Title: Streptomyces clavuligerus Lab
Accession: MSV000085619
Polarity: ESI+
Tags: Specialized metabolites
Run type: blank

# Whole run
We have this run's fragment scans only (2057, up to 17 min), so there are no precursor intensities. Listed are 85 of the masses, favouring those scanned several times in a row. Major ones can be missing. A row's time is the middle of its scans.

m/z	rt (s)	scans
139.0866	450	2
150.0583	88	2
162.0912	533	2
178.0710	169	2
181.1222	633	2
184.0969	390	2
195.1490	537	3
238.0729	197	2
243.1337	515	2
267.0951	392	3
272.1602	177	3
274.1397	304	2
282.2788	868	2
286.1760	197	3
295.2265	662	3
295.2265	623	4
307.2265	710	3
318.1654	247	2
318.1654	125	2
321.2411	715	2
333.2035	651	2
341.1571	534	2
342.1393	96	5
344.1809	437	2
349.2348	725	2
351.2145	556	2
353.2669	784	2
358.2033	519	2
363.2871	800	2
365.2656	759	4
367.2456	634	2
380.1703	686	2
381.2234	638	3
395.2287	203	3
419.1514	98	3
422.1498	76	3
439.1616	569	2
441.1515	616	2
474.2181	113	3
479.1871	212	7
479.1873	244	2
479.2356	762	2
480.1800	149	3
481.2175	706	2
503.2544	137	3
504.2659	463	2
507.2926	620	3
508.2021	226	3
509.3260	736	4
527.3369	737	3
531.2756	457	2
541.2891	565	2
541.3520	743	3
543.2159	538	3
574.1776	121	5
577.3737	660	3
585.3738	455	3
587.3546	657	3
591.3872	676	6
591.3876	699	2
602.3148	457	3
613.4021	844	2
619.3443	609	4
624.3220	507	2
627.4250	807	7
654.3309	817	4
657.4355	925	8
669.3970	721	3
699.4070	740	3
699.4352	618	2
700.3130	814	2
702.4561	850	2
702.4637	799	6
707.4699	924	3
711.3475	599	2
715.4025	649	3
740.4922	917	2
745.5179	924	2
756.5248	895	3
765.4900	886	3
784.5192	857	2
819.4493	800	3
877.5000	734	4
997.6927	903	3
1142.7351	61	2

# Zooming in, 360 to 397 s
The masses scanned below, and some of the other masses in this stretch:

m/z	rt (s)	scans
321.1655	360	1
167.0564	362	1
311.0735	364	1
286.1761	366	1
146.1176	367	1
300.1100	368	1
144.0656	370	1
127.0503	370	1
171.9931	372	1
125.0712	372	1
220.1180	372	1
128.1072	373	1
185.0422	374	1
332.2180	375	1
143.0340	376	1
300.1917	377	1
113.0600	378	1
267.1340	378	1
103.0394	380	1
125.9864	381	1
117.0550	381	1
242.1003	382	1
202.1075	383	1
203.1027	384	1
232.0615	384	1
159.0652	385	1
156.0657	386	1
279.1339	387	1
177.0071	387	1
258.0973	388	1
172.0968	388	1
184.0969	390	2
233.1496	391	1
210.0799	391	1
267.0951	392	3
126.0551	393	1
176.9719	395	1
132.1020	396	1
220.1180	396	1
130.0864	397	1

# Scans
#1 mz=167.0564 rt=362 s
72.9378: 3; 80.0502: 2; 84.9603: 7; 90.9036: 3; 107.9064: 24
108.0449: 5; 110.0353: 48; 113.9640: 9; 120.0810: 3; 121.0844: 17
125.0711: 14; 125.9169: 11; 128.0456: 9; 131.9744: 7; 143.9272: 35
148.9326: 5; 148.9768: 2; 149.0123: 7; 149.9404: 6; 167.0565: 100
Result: [M+H]+ of C6H6N4O2; best candidate, uncertain: 1-Methylxanthine, Cn1c(=O)[nH]c2nc[nH]c2c1=O.

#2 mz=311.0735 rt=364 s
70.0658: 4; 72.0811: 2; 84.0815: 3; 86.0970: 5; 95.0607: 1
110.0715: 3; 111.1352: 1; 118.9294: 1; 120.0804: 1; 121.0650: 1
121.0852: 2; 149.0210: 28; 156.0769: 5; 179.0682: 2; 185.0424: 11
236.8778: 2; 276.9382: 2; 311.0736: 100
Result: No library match. Formula candidates: C10H11N6O6+, score 0.59. Top candidate: [M+H]+ of C10H10N6O6. Assuming C10H11N6O6+: fragments: 179.0682 C6H7N6O+, 110.0715 C5H8N3+, 95.0607 C5H7N2+, 70.0658 C4H8N+. Neutral losses: C6H10O5 to 149.0210.

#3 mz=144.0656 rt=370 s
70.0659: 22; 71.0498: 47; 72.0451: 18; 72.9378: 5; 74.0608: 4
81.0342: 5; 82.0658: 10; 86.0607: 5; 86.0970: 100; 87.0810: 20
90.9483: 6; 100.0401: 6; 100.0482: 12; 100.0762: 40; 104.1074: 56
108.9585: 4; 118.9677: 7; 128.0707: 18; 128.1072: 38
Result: The ion is C6H10NO3+. This scan alone may not settle the call. Some main peaks are unassigned, so the spectrum may be mixed.

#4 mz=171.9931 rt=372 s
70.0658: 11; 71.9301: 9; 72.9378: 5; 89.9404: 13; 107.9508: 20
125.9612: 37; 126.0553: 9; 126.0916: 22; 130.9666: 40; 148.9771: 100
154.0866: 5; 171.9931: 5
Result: Reads as iron adduct ion (FeC4H8N2O2+). Confidence 0.90.

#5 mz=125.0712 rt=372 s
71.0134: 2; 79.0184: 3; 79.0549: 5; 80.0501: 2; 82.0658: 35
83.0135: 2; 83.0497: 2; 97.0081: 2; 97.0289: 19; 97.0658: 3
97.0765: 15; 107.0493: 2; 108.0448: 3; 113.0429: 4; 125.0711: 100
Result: C6H9N2O+; most likely C6H8N2O as [M+H]+. No structure assigned. Confidence 0.83.
Candidates for C6H8N2O [M+H]+, with the chance of each: 4,6-dimethyl-1H-pyrimidin-2-one, Cc1cc(C)[nH]c(=O)n1 0.14 | not listed 0.86
Peaks: 125.0711 precursor | 108.0448 C6H6NO+ | 97.0765 C5H9N2+ | 83.0497 C5H7O+ | 82.0658 C5H8N+ | 80.0501 C5H6N+ | 79.0184 C5H3O+

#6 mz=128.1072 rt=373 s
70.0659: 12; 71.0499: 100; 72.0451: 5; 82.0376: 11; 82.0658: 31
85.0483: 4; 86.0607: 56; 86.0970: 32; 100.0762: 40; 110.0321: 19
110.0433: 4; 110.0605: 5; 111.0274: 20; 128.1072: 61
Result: C7H14NO+; most likely C7H13NO as [M+H]+. No structure assigned. Confidence 0.75.
Peaks: 128.1072 precursor | 100.0762 C5H10NO+ | 86.0970 C5H12N+ | 86.0607 C4H8NO+ | 82.0658 C5H8N+ | 72.0451 C3H6NO+ | 71.0499 C4H7O+ | 70.0659 C4H8N+

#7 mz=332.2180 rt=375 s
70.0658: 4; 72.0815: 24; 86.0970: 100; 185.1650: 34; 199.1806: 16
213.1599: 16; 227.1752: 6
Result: C15H30N3O5+; most likely C15H29N3O5 as [M+H]+. No structure assigned. Confidence 0.98. Class: Polypeptides.
Candidates for C15H29N3O5 [M+H]+, with the chance of each: Ile-Ile-Ser, CCC(C)C(N)C(=O)NC(C(=O)NC(CO)C(=O)O)C(C)CC 0.09 | Ile-Leu-Ser, CCC(C)C(N)C(=O)NC(CC(C)C)C(=O)NC(CO)C(=O)O 0.08 | Leu-Ile-Ser, CCC(C)C(NC(=O)C(N)CC(C)C)C(=O)NC(CO)C(=O)O 0.07 | Leu-Leu-Ser, CC(C)CC(N)C(=O)NC(CC(C)C)C(=O)NC(CO)C(=O)O 0.05 | not listed 0.71
Peaks: 227.1752 C12H23N2O2+ | 213.1599 C11H21N2O2+ | 199.1806 C11H23N2O+ | 185.1650 C10H21N2O+ | 86.0970 C5H12N+ | 72.0815 C4H10N+ | 70.0658 C4H8N+

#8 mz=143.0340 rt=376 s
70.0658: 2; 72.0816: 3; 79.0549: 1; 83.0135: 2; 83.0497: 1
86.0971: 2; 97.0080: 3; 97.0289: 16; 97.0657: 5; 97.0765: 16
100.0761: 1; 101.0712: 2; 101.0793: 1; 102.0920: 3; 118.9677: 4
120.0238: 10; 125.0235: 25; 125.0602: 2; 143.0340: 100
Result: C6H7O4+; most likely C6H6O4 as [M+H]+. No structure assigned.

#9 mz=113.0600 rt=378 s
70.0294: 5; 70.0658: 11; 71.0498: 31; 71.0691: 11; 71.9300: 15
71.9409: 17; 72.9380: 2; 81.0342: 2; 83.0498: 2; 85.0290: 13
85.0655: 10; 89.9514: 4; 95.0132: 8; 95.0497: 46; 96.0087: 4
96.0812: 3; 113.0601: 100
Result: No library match. No confident formula. Neutral losses: H2O to 95.0497, CO to 85.0655, C2H4 to 85.0290, C2H2O to 71.0498. Low-mass fragments fit 95.0497 C6H7O+, 85.0655 C5H9O+, 85.0290 C4H5O2+, 71.0498 C4H7O+, 70.0294 C3H4NO+.

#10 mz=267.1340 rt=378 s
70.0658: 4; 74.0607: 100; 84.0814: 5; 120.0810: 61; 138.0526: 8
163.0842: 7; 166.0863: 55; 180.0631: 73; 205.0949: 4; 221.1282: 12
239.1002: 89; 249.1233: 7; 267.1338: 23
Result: Likely H-Thr-Phe-OH, CC(O)C(N)C(=O)NC(Cc1ccccc1)C(=O)O or a close isomer (C13H18N2O4, [M+H]+). Confidence 0.75. Class: Carboxylic acids and derivatives.
Peaks: 267.1338 precursor | 249.1233 C13H17N2O3+ | 221.1282 C12H17N2O2+ | 166.0863 C9H12NO2+ | 120.0810 C8H10N+ | 84.0814 C5H10N+ | 74.0607 C3H8NO+ | 70.0658 C4H8N+

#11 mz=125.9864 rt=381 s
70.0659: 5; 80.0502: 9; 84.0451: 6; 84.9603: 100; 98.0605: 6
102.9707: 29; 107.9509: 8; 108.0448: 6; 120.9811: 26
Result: Reads as calcium adduct ion (CaC3H4NO2+). Confidence 0.65.

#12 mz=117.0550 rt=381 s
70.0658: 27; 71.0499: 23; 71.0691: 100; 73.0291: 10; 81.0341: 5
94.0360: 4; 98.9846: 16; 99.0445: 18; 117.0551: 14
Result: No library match. No confident formula. Neutral losses: H2O to 99.0445, CH2O2 to 71.0499. Low-mass fragments fit 99.0445 C5H7O2+, 73.0291 C3H5O2+, 71.0499 C4H7O+.

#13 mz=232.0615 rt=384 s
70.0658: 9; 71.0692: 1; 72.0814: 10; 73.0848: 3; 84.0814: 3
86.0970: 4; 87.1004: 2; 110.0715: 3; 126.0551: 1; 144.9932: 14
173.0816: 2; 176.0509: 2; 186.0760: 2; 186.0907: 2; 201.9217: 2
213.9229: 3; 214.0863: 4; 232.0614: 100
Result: [M+Na]+ of C7H15NO4S; best candidate, uncertain: 3[N-Morpholino]propane sulfonic acid, O=S(=O)(O)CCCN1CCOCC1. This spectrum alone may not be enough to confirm it. Confidence 0.66.
Candidates for C7H15NO4S [M+Na]+, with the chance of each: 3[N-Morpholino]propane sulfonic acid, O=S(=O)(O)CCCN1CCOCC1 0.66 | not listed 0.34
Peaks: 232.0614 precursor | 144.9932 C3H6NaO3S+ | 126.0551 C6H8NO2+ | 86.0970 C5H12N+ | 84.0814 C5H10N+ | 72.0814 C4H10N+ | 70.0658 C4H8N+

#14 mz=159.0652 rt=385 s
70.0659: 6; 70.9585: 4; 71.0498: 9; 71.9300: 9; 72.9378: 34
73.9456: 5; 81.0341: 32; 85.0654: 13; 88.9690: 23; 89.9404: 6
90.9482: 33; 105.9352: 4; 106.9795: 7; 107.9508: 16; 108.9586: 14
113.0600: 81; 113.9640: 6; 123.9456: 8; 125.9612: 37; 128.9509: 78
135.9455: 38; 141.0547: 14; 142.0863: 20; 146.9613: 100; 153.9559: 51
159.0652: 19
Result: Reads as inorganic or metal-containing ion. Confidence 0.80.

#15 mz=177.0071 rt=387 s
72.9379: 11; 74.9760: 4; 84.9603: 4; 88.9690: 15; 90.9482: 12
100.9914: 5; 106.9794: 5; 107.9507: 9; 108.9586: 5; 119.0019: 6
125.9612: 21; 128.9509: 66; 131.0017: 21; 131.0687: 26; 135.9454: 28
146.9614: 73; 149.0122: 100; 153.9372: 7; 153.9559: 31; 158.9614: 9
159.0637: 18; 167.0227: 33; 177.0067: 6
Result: Reads as inorganic or metal-containing ion. Confidence 0.80.

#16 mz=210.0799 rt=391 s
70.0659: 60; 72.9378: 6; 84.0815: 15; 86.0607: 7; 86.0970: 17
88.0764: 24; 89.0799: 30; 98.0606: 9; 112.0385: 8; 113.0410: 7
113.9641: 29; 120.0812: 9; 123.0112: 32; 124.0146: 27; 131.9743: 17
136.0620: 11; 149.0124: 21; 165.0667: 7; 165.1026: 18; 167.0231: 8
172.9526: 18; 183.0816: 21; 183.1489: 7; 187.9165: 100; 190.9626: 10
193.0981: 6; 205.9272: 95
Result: Best ion formula, uncertain: C7H16NO4S+. This spectrum alone may not be enough to confirm it. Some main peaks are unassigned, so the spectrum may be mixed.

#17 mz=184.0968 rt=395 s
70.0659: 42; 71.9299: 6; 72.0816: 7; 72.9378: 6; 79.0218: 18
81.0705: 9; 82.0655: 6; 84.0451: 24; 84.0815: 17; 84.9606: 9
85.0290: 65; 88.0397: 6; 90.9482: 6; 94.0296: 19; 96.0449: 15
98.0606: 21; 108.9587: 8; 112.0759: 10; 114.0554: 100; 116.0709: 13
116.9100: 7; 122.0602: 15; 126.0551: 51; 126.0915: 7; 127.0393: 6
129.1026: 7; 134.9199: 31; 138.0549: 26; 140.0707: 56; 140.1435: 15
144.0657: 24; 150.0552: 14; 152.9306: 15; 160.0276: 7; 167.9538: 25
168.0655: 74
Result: Best ion formula, uncertain: C9H14NO3+. Confidence 0.77.
Peaks: 168.0655 C8H10NO3+ | 150.0552 C8H8NO2+ | 144.0657 C6H10NO3+ | 140.0707 C7H10NO2+ | 138.0549 C7H8NO2+ | 127.0393 C6H7O3+ | 126.0915 C7H12NO+ | 126.0551 C6H8NO2+ | 122.0602 C7H8NO+ | 116.0709 C5H10NO2+ | 114.0554 C5H8NO2+ | 112.0759 C6H10NO+ | 98.0606 C5H8NO+ | 96.0449 C5H6NO+ | 94.0296 C5H4NO+ | 88.0397 C3H6NO2+ | 85.0290 C4H5O2+ | 84.0815 C5H10N+ | 84.0451 C4H6NO+ | 82.0655 C5H8N+ | 81.0705 C6H9+ | 72.0816 C4H10N+ | 70.0659 C4H8N+

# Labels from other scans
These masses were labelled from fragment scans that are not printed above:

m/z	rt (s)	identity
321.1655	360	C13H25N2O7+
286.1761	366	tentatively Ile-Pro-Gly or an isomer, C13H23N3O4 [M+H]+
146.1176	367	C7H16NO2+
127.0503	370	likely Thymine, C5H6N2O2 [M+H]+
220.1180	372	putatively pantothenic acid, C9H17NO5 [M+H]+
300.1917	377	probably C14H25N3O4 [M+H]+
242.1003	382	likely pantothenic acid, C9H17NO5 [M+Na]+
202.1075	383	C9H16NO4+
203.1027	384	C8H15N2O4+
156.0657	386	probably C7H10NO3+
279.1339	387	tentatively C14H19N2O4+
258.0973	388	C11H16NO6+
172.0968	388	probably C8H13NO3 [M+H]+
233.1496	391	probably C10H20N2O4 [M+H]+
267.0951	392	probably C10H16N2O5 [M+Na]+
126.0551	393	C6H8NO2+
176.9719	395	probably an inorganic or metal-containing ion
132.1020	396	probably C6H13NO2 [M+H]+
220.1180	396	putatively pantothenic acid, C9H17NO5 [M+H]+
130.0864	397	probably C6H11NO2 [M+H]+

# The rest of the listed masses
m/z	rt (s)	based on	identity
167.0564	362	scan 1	tentatively 1-Methylxanthine, C6H6N4O2 [M+H]+
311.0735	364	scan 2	unassigned
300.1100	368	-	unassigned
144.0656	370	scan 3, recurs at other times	probably C6H10NO3+ (the spectrum may be mixed) (perhaps background, or a peak's tail)
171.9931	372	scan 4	probably an iron adduct ion
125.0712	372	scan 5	probably C6H8N2O [M+H]+
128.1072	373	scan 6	probably C7H13NO [M+H]+
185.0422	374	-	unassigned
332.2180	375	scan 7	probably C15H29N3O5 [M+H]+
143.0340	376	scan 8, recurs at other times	probably C6H6O4 [M+H]+ (perhaps background, or a peak's tail)
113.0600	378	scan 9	unassigned
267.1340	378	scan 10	likely H-Thr-Phe-OH or an isomer, C13H18N2O4 [M+H]+
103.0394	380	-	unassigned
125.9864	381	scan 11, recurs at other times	probably a calcium adduct ion (perhaps background, or a peak's tail)
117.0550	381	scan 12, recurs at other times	unassigned (perhaps background, or a peak's tail)
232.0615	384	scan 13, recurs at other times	tentatively 3[N-Morpholino]propane sulfonic acid, C7H15NO4S [M+Na]+, usually a lab contaminant (perhaps background, or a peak's tail)
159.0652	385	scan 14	probably an inorganic or metal-containing ion
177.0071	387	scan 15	probably an inorganic or metal-containing ion
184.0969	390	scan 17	tentatively C9H14NO3+
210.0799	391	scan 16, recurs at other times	tentatively C7H16NO4S+ (the spectrum may be mixed) (perhaps background, or a peak's tail)